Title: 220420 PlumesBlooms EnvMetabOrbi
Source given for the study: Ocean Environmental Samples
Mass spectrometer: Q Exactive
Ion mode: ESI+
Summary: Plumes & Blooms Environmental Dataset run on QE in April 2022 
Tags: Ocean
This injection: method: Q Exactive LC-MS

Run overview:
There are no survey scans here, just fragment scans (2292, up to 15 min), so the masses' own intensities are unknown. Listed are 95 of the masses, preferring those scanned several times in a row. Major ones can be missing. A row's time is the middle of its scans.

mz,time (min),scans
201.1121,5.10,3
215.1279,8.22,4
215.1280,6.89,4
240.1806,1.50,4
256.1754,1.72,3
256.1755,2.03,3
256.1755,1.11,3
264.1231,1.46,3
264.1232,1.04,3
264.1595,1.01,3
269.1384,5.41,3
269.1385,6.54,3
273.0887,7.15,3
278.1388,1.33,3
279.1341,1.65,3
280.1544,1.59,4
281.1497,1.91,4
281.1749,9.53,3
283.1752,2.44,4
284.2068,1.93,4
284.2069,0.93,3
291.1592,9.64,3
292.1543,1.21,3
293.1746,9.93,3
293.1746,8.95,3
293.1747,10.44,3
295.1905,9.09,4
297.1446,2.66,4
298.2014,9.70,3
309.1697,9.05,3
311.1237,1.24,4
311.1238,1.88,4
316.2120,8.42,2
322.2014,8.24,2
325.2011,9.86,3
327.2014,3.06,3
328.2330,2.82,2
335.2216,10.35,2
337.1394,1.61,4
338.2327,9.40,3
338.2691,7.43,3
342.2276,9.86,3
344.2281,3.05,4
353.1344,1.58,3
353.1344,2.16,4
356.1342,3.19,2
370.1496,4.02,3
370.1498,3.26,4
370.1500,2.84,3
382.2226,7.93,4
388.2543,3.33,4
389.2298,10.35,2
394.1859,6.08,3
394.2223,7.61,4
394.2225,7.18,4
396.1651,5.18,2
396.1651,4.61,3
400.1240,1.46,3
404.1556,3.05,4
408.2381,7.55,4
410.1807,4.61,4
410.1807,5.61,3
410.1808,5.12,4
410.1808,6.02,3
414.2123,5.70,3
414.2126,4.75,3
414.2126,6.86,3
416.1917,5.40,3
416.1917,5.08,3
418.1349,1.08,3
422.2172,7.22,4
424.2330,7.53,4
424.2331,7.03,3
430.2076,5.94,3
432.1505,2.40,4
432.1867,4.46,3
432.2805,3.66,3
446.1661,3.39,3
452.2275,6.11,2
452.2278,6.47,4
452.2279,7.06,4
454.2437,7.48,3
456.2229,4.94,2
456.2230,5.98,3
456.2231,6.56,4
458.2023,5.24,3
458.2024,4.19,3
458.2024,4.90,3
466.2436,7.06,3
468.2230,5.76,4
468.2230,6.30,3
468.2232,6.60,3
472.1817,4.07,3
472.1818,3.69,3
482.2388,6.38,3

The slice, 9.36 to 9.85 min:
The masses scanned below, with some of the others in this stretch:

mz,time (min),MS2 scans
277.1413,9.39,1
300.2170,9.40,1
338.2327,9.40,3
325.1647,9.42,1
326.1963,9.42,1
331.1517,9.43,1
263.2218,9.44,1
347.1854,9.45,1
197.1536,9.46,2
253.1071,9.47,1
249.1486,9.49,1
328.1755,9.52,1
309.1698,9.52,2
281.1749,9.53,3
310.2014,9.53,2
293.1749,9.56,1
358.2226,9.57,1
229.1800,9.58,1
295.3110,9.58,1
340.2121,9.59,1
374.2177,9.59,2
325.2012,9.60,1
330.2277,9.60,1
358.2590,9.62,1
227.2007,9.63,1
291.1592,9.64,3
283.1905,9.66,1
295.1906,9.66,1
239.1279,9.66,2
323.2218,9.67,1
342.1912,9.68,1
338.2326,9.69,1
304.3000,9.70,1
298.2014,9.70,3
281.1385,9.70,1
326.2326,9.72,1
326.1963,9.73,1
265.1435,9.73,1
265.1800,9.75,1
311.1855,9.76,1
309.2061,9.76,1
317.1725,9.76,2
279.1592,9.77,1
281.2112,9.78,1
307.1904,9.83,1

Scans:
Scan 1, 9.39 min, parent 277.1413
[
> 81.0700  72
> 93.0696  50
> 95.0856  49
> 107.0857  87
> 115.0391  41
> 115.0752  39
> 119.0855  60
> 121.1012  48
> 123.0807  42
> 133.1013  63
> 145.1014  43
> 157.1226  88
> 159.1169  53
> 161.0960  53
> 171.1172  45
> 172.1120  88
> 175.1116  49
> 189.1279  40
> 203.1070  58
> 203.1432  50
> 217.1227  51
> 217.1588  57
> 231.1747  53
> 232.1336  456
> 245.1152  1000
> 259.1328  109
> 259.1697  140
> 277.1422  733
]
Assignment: Ion formula C14H22NaO4+; adduct and structure open. Another ion of the same compound would help confirm this. (p = 0.95).
Peak formulas, by exact mass: 277.1422 = C14H22NaO4+ (precursor) | 245.1152 = C13H18NaO3+ | 217.1227 = C14H17O2+ | 203.1432 = C14H19O+ | 203.1070 = C13H15O2+ | 189.1279 = C13H17O+ | 175.1116 = C12H15O+ | 171.1172 = C13H15+ | 161.0960 = C11H13O+ | 159.1169 = C12H15+ | 157.1226 = C9H17O2+ | 145.1014 = C11H13+ | 133.1013 = C10H13+ | 123.0807 = C8H11O+ | 121.1012 = C9H13+ | 119.0855 = C9H11+ | 115.0391 = C5H7O3+ | 107.0857 = C8H11+ | 95.0856 = C7H11+ | 93.0696 = C7H9+ | 81.0700 = C6H9+

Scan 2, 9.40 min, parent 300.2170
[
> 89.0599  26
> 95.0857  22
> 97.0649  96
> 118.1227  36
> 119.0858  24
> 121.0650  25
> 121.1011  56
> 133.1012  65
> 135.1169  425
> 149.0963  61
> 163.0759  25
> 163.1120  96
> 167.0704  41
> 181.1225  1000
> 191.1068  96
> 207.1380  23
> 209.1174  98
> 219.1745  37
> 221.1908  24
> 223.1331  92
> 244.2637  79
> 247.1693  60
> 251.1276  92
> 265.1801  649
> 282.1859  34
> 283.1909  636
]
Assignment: Ion formula C16H30NO4+; adduct and structure open. (p = 1.00).
Peak formulas, by exact mass: 283.1909 = C16H27O4+ | 265.1801 = C16H25O3+ | 247.1693 = C16H23O2+ | 223.1331 = C13H19O3+ | 181.1225 = C11H17O2+ | 163.1120 = C11H15O+ | 149.0963 = C10H13O+ | 135.1169 = C10H15+ | 133.1012 = C10H13+ | 121.1011 = C9H13+ | 97.0649 = C6H9O+

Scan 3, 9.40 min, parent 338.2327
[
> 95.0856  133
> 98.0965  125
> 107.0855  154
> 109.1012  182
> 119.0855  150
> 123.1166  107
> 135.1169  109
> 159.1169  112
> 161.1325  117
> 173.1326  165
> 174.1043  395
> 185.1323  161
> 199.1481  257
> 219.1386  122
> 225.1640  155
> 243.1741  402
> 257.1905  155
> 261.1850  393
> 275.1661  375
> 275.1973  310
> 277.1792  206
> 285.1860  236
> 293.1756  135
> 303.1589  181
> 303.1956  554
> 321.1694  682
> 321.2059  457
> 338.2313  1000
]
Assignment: Ion C19H32NO4+, likely [M+NH4]+ of C19H28O4; structure open. (p = 0.93).
Peak formulas, by exact mass: 338.2313 = C19H32NO4+ (precursor) | 321.2059 = C19H29O4+ | 303.1956 = C19H27O3+ | 293.1756 = C17H25O4+ | 285.1860 = C19H25O2+ | 277.1792 = C17H25O3+ | 261.1850 = C17H25O2+ | 257.1905 = C18H25O+ | 243.1741 = C17H23O+ | 225.1640 = C17H21+ | 219.1386 = C14H19O2+ | 185.1323 = C14H17+ | 174.1043 = C12H14O+• | 173.1326 = C13H17+ | 161.1325 = C12H17+ | 159.1169 = C12H15+ | 135.1169 = C10H15+ | 123.1166 = C9H15+ | 119.0855 = C9H11+ | 109.1012 = C8H13+ | 107.0855 = C8H11+ | 95.0856 = C7H11+

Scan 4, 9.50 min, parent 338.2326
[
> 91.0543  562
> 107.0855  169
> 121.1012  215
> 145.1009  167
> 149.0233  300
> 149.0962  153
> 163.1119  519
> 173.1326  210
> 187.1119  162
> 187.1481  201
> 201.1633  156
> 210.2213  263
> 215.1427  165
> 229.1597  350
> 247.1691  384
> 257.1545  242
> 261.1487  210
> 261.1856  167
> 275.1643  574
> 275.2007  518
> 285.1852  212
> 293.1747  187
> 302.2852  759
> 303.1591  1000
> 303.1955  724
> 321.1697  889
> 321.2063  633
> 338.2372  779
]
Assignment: Losses from the precursor: NH3 to 321.2063, H2O + NH3 to 303.1955, C2H7N to 293.1747, C3H9NO2 to 247.1691. Small ions: 173.1326 C13H17+, 163.1119 C11H15O+, 149.0962 C10H13O+, 145.1009 C11H13+, 121.1012 C9H13+, 107.0855 C8H11+, 91.0543 C7H7+.

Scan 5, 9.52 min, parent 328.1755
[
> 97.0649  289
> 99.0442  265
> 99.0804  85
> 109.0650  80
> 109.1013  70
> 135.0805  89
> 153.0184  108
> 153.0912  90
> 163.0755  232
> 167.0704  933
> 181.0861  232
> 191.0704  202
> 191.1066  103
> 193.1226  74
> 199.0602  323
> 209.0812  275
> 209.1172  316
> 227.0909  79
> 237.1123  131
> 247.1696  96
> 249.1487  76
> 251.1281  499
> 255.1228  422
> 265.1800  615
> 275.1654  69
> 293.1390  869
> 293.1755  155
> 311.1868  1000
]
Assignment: Tentative composition C16H26NO6+. (p = 0.89).
Peak formulas, by exact mass: 293.1390 = C16H21O5+ | 255.1228 = C13H19O5+ | 251.1281 = C14H19O4+ | 249.1487 = C15H21O3+ | 237.1123 = C13H17O4+ | 227.0909 = C11H15O5+ | 209.1172 = C12H17O3+ | 209.0812 = C11H13O4+ | 199.0602 = C9H11O5+ | 193.1226 = C12H17O2+ | 191.1066 = C12H15O2+ | 181.0861 = C10H13O3+ | 167.0704 = C9H11O3+ | 163.0755 = C10H11O2+ | 153.0912 = C9H13O2+ | 153.0184 = C7H5O4+ | 135.0805 = C9H11O+ | 109.1013 = C8H13+ | 109.0650 = C7H9O+ | 99.0804 = C6H11O+ | 99.0442 = C5H7O2+ | 97.0649 = C6H9O+

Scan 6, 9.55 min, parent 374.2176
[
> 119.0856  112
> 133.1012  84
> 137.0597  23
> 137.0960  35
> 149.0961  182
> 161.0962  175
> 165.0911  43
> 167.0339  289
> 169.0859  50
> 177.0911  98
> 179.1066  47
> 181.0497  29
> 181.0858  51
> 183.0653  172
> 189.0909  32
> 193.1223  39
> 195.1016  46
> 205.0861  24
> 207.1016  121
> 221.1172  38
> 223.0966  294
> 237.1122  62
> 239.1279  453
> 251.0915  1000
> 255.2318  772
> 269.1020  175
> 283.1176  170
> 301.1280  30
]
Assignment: Ion C18H32NO7+, likely [M+NH4]+ of C18H28O7; structure open. (p = 0.88).
Peak formulas, by exact mass: 255.2318 = C16H31O2+ | 239.1279 = C13H19O4+ | 195.1016 = C11H15O3+ | 183.0653 = C9H11O4+ | 181.0858 = C10H13O3+ | 179.1066 = C11H15O2+ | 177.0911 = C11H13O2+ | 169.0859 = C9H13O3+ | 167.0339 = C8H7O4+ | 165.0911 = C10H13O2+ | 161.0962 = C11H13O+ | 149.0961 = C10H13O+ | 133.1012 = C10H13+ | 119.0856 = C9H11+

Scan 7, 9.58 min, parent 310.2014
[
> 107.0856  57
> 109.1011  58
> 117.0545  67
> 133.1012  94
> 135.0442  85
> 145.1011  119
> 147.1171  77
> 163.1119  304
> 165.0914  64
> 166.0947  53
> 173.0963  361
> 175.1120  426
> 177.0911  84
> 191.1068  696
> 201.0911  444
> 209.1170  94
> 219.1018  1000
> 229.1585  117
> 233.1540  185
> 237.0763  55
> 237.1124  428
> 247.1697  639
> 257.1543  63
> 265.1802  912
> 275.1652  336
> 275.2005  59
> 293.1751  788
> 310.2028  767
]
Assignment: Ion C17H28NO4+, likely [M+NH4]+ of C17H24O4; structure open. (p = 0.86).
Peak formulas, by exact mass: 310.2028 = C17H28NO4+ (precursor) | 293.1751 = C17H25O4+ | 275.1652 = C17H23O3+ | 265.1802 = C16H25O3+ | 257.1543 = C17H21O2+ | 247.1697 = C16H23O2+ | 237.1124 = C13H17O4+ | 233.1540 = C15H21O2+ | 229.1585 = C16H21O+ | 209.1170 = C12H17O3+ | 191.1068 = C12H15O2+ | 177.0911 = C11H13O2+ | 175.1120 = C12H15O+ | 165.0914 = C10H13O2+ | 163.1119 = C11H15O+ | 147.1171 = C11H15+ | 145.1011 = C11H13+ | 135.0442 = C8H7O2+ | 133.1012 = C10H13+ | 117.0545 = C5H9O3+ | 109.1011 = C8H13+ | 107.0856 = C8H11+

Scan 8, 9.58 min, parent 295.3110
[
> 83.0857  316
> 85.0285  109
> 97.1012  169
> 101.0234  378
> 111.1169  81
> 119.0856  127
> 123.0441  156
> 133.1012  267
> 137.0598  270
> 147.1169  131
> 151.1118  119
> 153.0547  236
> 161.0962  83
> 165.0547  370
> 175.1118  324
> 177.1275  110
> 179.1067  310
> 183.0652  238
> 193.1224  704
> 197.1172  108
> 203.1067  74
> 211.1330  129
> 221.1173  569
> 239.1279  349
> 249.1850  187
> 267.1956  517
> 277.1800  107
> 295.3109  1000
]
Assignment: Tentative composition C19H39N2+. Another ion of the same compound would help confirm this. Some main peaks are unassigned, so the spectrum may be mixed.

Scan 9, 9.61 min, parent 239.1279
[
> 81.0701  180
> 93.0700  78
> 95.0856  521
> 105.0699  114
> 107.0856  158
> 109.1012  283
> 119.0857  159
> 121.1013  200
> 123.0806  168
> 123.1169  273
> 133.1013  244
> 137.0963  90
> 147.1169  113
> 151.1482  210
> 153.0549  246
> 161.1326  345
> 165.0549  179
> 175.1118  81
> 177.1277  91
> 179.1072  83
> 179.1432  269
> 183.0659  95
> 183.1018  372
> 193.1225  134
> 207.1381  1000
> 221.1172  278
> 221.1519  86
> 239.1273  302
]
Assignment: Ion formula C13H19O4+; adduct and structure open. (p = 0.99).
Peak formulas, by exact mass: 239.1273 = C13H19O4+ (precursor) | 221.1172 = C13H17O3+ | 193.1225 = C12H17O2+ | 183.1018 = C10H15O3+ | 183.0659 = C9H11O4+ | 179.1072 = C11H15O2+ | 177.1277 = C12H17O+ | 175.1118 = C12H15O+ | 165.0549 = C9H9O3+ | 161.1326 = C12H17+ | 153.0549 = C8H9O3+ | 151.1482 = C11H19+ | 147.1169 = C11H15+ | 137.0963 = C9H13O+ | 133.1013 = C10H13+ | 123.1169 = C9H15+ | 123.0806 = C8H11O+ | 121.1013 = C9H13+ | 119.0857 = C9H11+ | 109.1012 = C8H13+ | 107.0856 = C8H11+ | 105.0699 = C8H9+ | 95.0856 = C7H11+ | 93.0700 = C7H9+ | 81.0701 = C6H9+

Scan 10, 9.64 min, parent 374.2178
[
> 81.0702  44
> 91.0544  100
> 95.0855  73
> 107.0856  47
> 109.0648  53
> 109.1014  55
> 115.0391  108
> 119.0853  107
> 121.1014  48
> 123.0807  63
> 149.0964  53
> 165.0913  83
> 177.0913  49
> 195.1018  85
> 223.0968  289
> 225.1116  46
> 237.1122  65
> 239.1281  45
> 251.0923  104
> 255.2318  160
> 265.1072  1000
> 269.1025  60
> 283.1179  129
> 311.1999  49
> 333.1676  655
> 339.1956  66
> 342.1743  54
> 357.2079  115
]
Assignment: Tentative composition C18H32NO7+. A better scan would help confirm this. Some main peaks are unassigned, so the spectrum may be mixed.

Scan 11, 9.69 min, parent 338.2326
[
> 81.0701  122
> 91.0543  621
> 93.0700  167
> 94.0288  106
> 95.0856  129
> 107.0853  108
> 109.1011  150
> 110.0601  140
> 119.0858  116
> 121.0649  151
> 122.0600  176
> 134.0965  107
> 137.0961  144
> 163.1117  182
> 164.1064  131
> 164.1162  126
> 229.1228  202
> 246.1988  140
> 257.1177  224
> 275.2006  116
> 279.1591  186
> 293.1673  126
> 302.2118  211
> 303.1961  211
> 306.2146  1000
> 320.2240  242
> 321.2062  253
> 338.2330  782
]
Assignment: Ion formula C19H32NO4+; adduct and structure open. (p = 0.95).
Peak formulas, by exact mass: 338.2330 = C19H32NO4+ (precursor) | 321.2062 = C19H29O4+ | 303.1961 = C19H27O3+ | 302.2118 = C19H28NO2+ | 279.1591 = C16H23O4+ | 275.2006 = C18H27O2+ | 246.1988 = C17H26O+• | 164.1064 = C10H14NO+ | 163.1117 = C11H15O+ | 137.0961 = C9H13O+ | 134.0965 = C9H12N+ | 122.0600 = C7H8NO+ | 121.0649 = C8H9O+ | 119.0858 = C9H11+ | 110.0601 = C6H8NO+ | 109.1011 = C8H13+ | 107.0853 = C8H11+ | 95.0856 = C7H11+ | 94.0288 = C5H4NO+ | 93.0700 = C7H9+ | 91.0543 = C7H7+ | 81.0701 = C6H9+

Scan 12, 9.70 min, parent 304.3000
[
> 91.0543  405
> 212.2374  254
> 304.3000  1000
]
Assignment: [M]+ of C21H38N: Benzododecinium, CCCCCCCCCCCC[N+](C)(C)Cc1ccccc1, or an isomer much like it. (p = 0.97). Likely class: Benzene and substituted derivatives.
Peak formulas, by exact mass: 304.3000 = C21H38N+ (precursor) | 212.2374 = C14H30N+ | 91.0543 = C7H7+

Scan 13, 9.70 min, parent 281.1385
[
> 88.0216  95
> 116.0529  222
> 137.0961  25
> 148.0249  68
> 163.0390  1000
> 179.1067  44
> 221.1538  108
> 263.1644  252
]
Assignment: Ion C15H21O5+, likely [M+H]+ of C15H20O5; structure open. (p = 0.86).
Peak formulas, by exact mass: 179.1067 = C11H15O2+ | 163.0390 = C9H7O3+

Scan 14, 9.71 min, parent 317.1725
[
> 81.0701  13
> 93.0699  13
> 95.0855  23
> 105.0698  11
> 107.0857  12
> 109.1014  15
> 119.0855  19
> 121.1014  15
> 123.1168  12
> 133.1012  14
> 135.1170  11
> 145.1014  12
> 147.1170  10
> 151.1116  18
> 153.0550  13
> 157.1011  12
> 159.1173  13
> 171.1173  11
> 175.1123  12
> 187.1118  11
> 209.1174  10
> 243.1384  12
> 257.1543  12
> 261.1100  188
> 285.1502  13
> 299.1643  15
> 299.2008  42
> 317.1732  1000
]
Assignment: Ion C17H26NaO4+, likely [M+Na]+ of C17H26O4; structure open. (p = 0.75).
Peak formulas, by exact mass: 317.1732 = C17H26NaO4+ (precursor) | 261.1100 = C13H18NaO4+ | 257.1543 = C17H21O2+ | 243.1384 = C16H19O2+ | 209.1174 = C12H17O3+ | 187.1118 = C13H15O+ | 175.1123 = C12H15O+ | 171.1173 = C13H15+ | 159.1173 = C12H15+ | 157.1011 = C12H13+ | 153.0550 = C8H9O3+ | 151.1116 = C10H15O+ | 147.1170 = C11H15+ | 145.1014 = C11H13+ | 135.1170 = C10H15+ | 133.1012 = C10H13+ | 123.1168 = C9H15+ | 121.1014 = C9H13+ | 119.0855 = C9H11+ | 109.1014 = C8H13+ | 107.0857 = C8H11+ | 105.0698 = C8H9+ | 95.0855 = C7H11+ | 93.0699 = C7H9+ | 81.0701 = C6H9+

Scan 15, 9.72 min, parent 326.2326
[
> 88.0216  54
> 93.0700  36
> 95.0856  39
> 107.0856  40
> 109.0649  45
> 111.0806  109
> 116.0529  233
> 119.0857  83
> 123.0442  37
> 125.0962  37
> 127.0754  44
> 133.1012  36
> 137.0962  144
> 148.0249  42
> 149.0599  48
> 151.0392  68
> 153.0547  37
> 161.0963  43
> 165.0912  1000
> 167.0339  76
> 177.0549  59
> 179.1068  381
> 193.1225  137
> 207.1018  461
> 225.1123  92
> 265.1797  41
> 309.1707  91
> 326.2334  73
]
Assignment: Ion C18H32NO4+, likely [M+NH4]+ of C18H28O4; structure open. (p = 0.79).
Peak formulas, by exact mass: 326.2334 = C18H32NO4+ (precursor) | 265.1797 = C16H25O3+ | 225.1123 = C12H17O4+ | 193.1225 = C12H17O2+ | 179.1068 = C11H15O2+ | 177.0549 = C10H9O3+ | 167.0339 = C8H7O4+ | 165.0912 = C10H13O2+ | 161.0963 = C11H13O+ | 151.0392 = C8H7O3+ | 149.0599 = C9H9O2+ | 137.0962 = C9H13O+ | 127.0754 = C7H11O2+ | 119.0857 = C9H11+ | 111.0806 = C7H11O+ | 109.0649 = C7H9O+

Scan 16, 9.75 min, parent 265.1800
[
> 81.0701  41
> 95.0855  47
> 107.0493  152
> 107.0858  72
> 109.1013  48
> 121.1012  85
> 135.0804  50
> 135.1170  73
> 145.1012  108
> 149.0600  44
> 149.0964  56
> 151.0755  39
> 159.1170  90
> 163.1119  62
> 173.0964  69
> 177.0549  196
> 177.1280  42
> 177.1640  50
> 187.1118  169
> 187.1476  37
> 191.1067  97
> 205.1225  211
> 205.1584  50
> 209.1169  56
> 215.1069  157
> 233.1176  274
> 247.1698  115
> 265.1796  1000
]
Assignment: Ion formula C16H25O3+; adduct and structure open. (p = 1.00).
Peak formulas, by exact mass: 265.1796 = C16H25O3+ (precursor) | 247.1698 = C16H23O2+ | 209.1169 = C12H17O3+ | 205.1584 = C14H21O+ | 205.1225 = C13H17O2+ | 191.1067 = C12H15O2+ | 187.1476 = C14H19+ | 187.1118 = C13H15O+ | 177.1640 = C13H21+ | 177.1280 = C12H17O+ | 163.1119 = C11H15O+ | 159.1170 = C12H15+ | 151.0755 = C9H11O2+ | 149.0964 = C10H13O+ | 149.0600 = C9H9O2+ | 145.1012 = C11H13+ | 135.1170 = C10H15+ | 135.0804 = C9H11O+ | 121.1012 = C9H13+ | 109.1013 = C8H13+ | 107.0858 = C8H11+ | 107.0493 = C7H7O+ | 95.0855 = C7H11+ | 81.0701 = C6H9+

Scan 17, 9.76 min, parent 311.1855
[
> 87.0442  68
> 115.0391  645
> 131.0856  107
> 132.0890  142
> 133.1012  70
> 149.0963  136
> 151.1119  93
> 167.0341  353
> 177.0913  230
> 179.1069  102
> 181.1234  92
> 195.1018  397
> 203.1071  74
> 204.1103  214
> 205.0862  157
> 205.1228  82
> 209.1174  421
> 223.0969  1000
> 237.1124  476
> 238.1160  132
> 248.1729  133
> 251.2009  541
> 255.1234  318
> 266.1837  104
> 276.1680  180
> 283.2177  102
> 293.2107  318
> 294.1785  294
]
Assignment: Tentative composition C17H27O5+. (p = 0.83).
Peak formulas, by exact mass: 255.1234 = C13H19O5+ | 237.1124 = C13H17O4+ | 223.0969 = C12H15O4+ | 209.1174 = C12H17O3+ | 205.1228 = C13H17O2+ | 195.1018 = C11H15O3+ | 181.1234 = C11H17O2+ | 179.1069 = C11H15O2+ | 177.0913 = C11H13O2+ | 167.0341 = C8H7O4+ | 151.1119 = C10H15O+ | 149.0963 = C10H13O+ | 133.1012 = C10H13+ | 131.0856 = C10H11+ | 115.0391 = C5H7O3+ | 87.0442 = C4H7O2+

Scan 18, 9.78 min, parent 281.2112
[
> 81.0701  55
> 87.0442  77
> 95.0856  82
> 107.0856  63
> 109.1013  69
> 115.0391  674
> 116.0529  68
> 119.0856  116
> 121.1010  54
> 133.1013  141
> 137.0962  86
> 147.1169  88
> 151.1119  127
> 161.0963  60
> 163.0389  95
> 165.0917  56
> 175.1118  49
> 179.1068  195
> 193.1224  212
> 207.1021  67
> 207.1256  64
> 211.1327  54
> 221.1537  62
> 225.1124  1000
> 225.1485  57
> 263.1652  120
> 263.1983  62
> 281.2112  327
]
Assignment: Ion formula C17H29O3+; adduct and structure open. (p = 0.97).
Peak formulas, by exact mass: 281.2112 = C17H29O3+ (precursor) | 225.1485 = C13H21O3+ | 221.1537 = C14H21O2+ | 211.1327 = C12H19O3+ | 193.1224 = C12H17O2+ | 179.1068 = C11H15O2+ | 165.0917 = C10H13O2+ | 151.1119 = C10H15O+ | 147.1169 = C11H15+ | 137.0962 = C9H13O+ | 133.1013 = C10H13+ | 121.1010 = C9H13+ | 119.0856 = C9H11+ | 115.0391 = C5H7O3+ | 109.1013 = C8H13+ | 107.0856 = C8H11+ | 95.0856 = C7H11+ | 87.0442 = C4H7O2+ | 81.0701 = C6H9+

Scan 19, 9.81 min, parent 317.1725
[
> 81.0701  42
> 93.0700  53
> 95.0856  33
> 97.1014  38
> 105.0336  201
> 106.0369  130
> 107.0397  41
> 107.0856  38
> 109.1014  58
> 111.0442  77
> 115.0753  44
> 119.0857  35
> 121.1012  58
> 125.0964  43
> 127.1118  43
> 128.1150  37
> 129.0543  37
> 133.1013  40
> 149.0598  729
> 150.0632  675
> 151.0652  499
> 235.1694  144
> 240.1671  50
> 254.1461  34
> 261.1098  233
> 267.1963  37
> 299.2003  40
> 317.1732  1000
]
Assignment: Tentative composition C17H26NaO4+. A better scan would help confirm this. (p = 0.71).
Peak formulas, by exact mass: 317.1732 = C17H26NaO4+ (precursor) | 261.1098 = C13H18NaO4+ | 235.1694 = C15H23O2+ | 149.0598 = C9H9O2+ | 133.1013 = C10H13+ | 129.0543 = C6H9O3+ | 127.1118 = C8H15O+ | 125.0964 = C8H13O+ | 121.1012 = C9H13+ | 119.0857 = C9H11+ | 115.0753 = C6H11O2+ | 111.0442 = C6H7O2+ | 109.1014 = C8H13+ | 107.0856 = C8H11+ | 105.0336 = C7H5O+ | 97.1014 = C7H13+ | 95.0856 = C7H11+ | 93.0700 = C7H9+ | 81.0701 = C6H9+

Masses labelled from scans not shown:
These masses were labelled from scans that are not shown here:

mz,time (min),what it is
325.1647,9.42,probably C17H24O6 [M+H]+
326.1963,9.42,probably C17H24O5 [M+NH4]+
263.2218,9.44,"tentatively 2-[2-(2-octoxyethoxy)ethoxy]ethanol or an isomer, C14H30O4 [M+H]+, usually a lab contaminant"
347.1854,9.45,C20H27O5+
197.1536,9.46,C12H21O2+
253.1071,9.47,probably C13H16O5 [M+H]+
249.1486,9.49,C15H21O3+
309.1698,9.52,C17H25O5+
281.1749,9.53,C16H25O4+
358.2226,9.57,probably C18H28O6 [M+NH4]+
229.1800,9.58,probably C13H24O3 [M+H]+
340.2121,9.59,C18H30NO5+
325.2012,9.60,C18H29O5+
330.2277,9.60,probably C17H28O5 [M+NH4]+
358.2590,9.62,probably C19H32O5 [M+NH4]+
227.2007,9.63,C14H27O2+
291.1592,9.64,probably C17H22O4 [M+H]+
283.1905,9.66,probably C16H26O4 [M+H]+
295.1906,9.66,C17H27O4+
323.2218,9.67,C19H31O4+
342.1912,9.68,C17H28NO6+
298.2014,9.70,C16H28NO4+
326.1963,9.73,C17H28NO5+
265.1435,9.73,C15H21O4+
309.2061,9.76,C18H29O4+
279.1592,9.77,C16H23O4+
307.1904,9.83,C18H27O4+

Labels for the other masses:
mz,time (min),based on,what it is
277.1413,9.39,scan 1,probably C14H22NaO4+
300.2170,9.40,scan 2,C16H30NO4+
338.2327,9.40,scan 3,probably C19H28O4 [M+NH4]+
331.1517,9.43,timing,probably [M+Na]+ of the molecule that gives 326.1963 (C17H24O5)
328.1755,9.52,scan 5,tentatively C16H26NO6+
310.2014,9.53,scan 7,probably C17H24O4 [M+NH4]+
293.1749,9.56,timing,probably [M+H]+ of the molecule that gives 310.2014 (C17H24O4)
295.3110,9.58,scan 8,tentatively C19H39N2+ (the spectrum may be mixed)
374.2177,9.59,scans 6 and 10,probably C18H28O7 [M+NH4]+
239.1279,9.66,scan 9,C13H19O4+
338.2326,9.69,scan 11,C19H32NO4+
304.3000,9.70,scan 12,"Benzododecinium or an isomer, C21H38N [M]+, usually a lab contaminant"
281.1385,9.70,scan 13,probably C15H20O5 [M+H]+
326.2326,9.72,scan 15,probably C18H28O4 [M+NH4]+
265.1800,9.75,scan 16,C16H25O3+
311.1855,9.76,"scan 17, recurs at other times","tentatively C17H27O5+ (perhaps background, or a peak's tail)"
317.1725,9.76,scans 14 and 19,probably C17H26O4 [M+Na]+
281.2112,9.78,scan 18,C17H29O3+

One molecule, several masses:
- At 9.42 min, 2 masses probably come from one molecule, C17H24O5: 326.1963 [M+NH4]+ and 331.1517 [M+Na]+.
- At 9.53 min, 2 masses probably come from one molecule, C17H24O4: 310.2014 [M+NH4]+ and 293.1749 [M+H]+.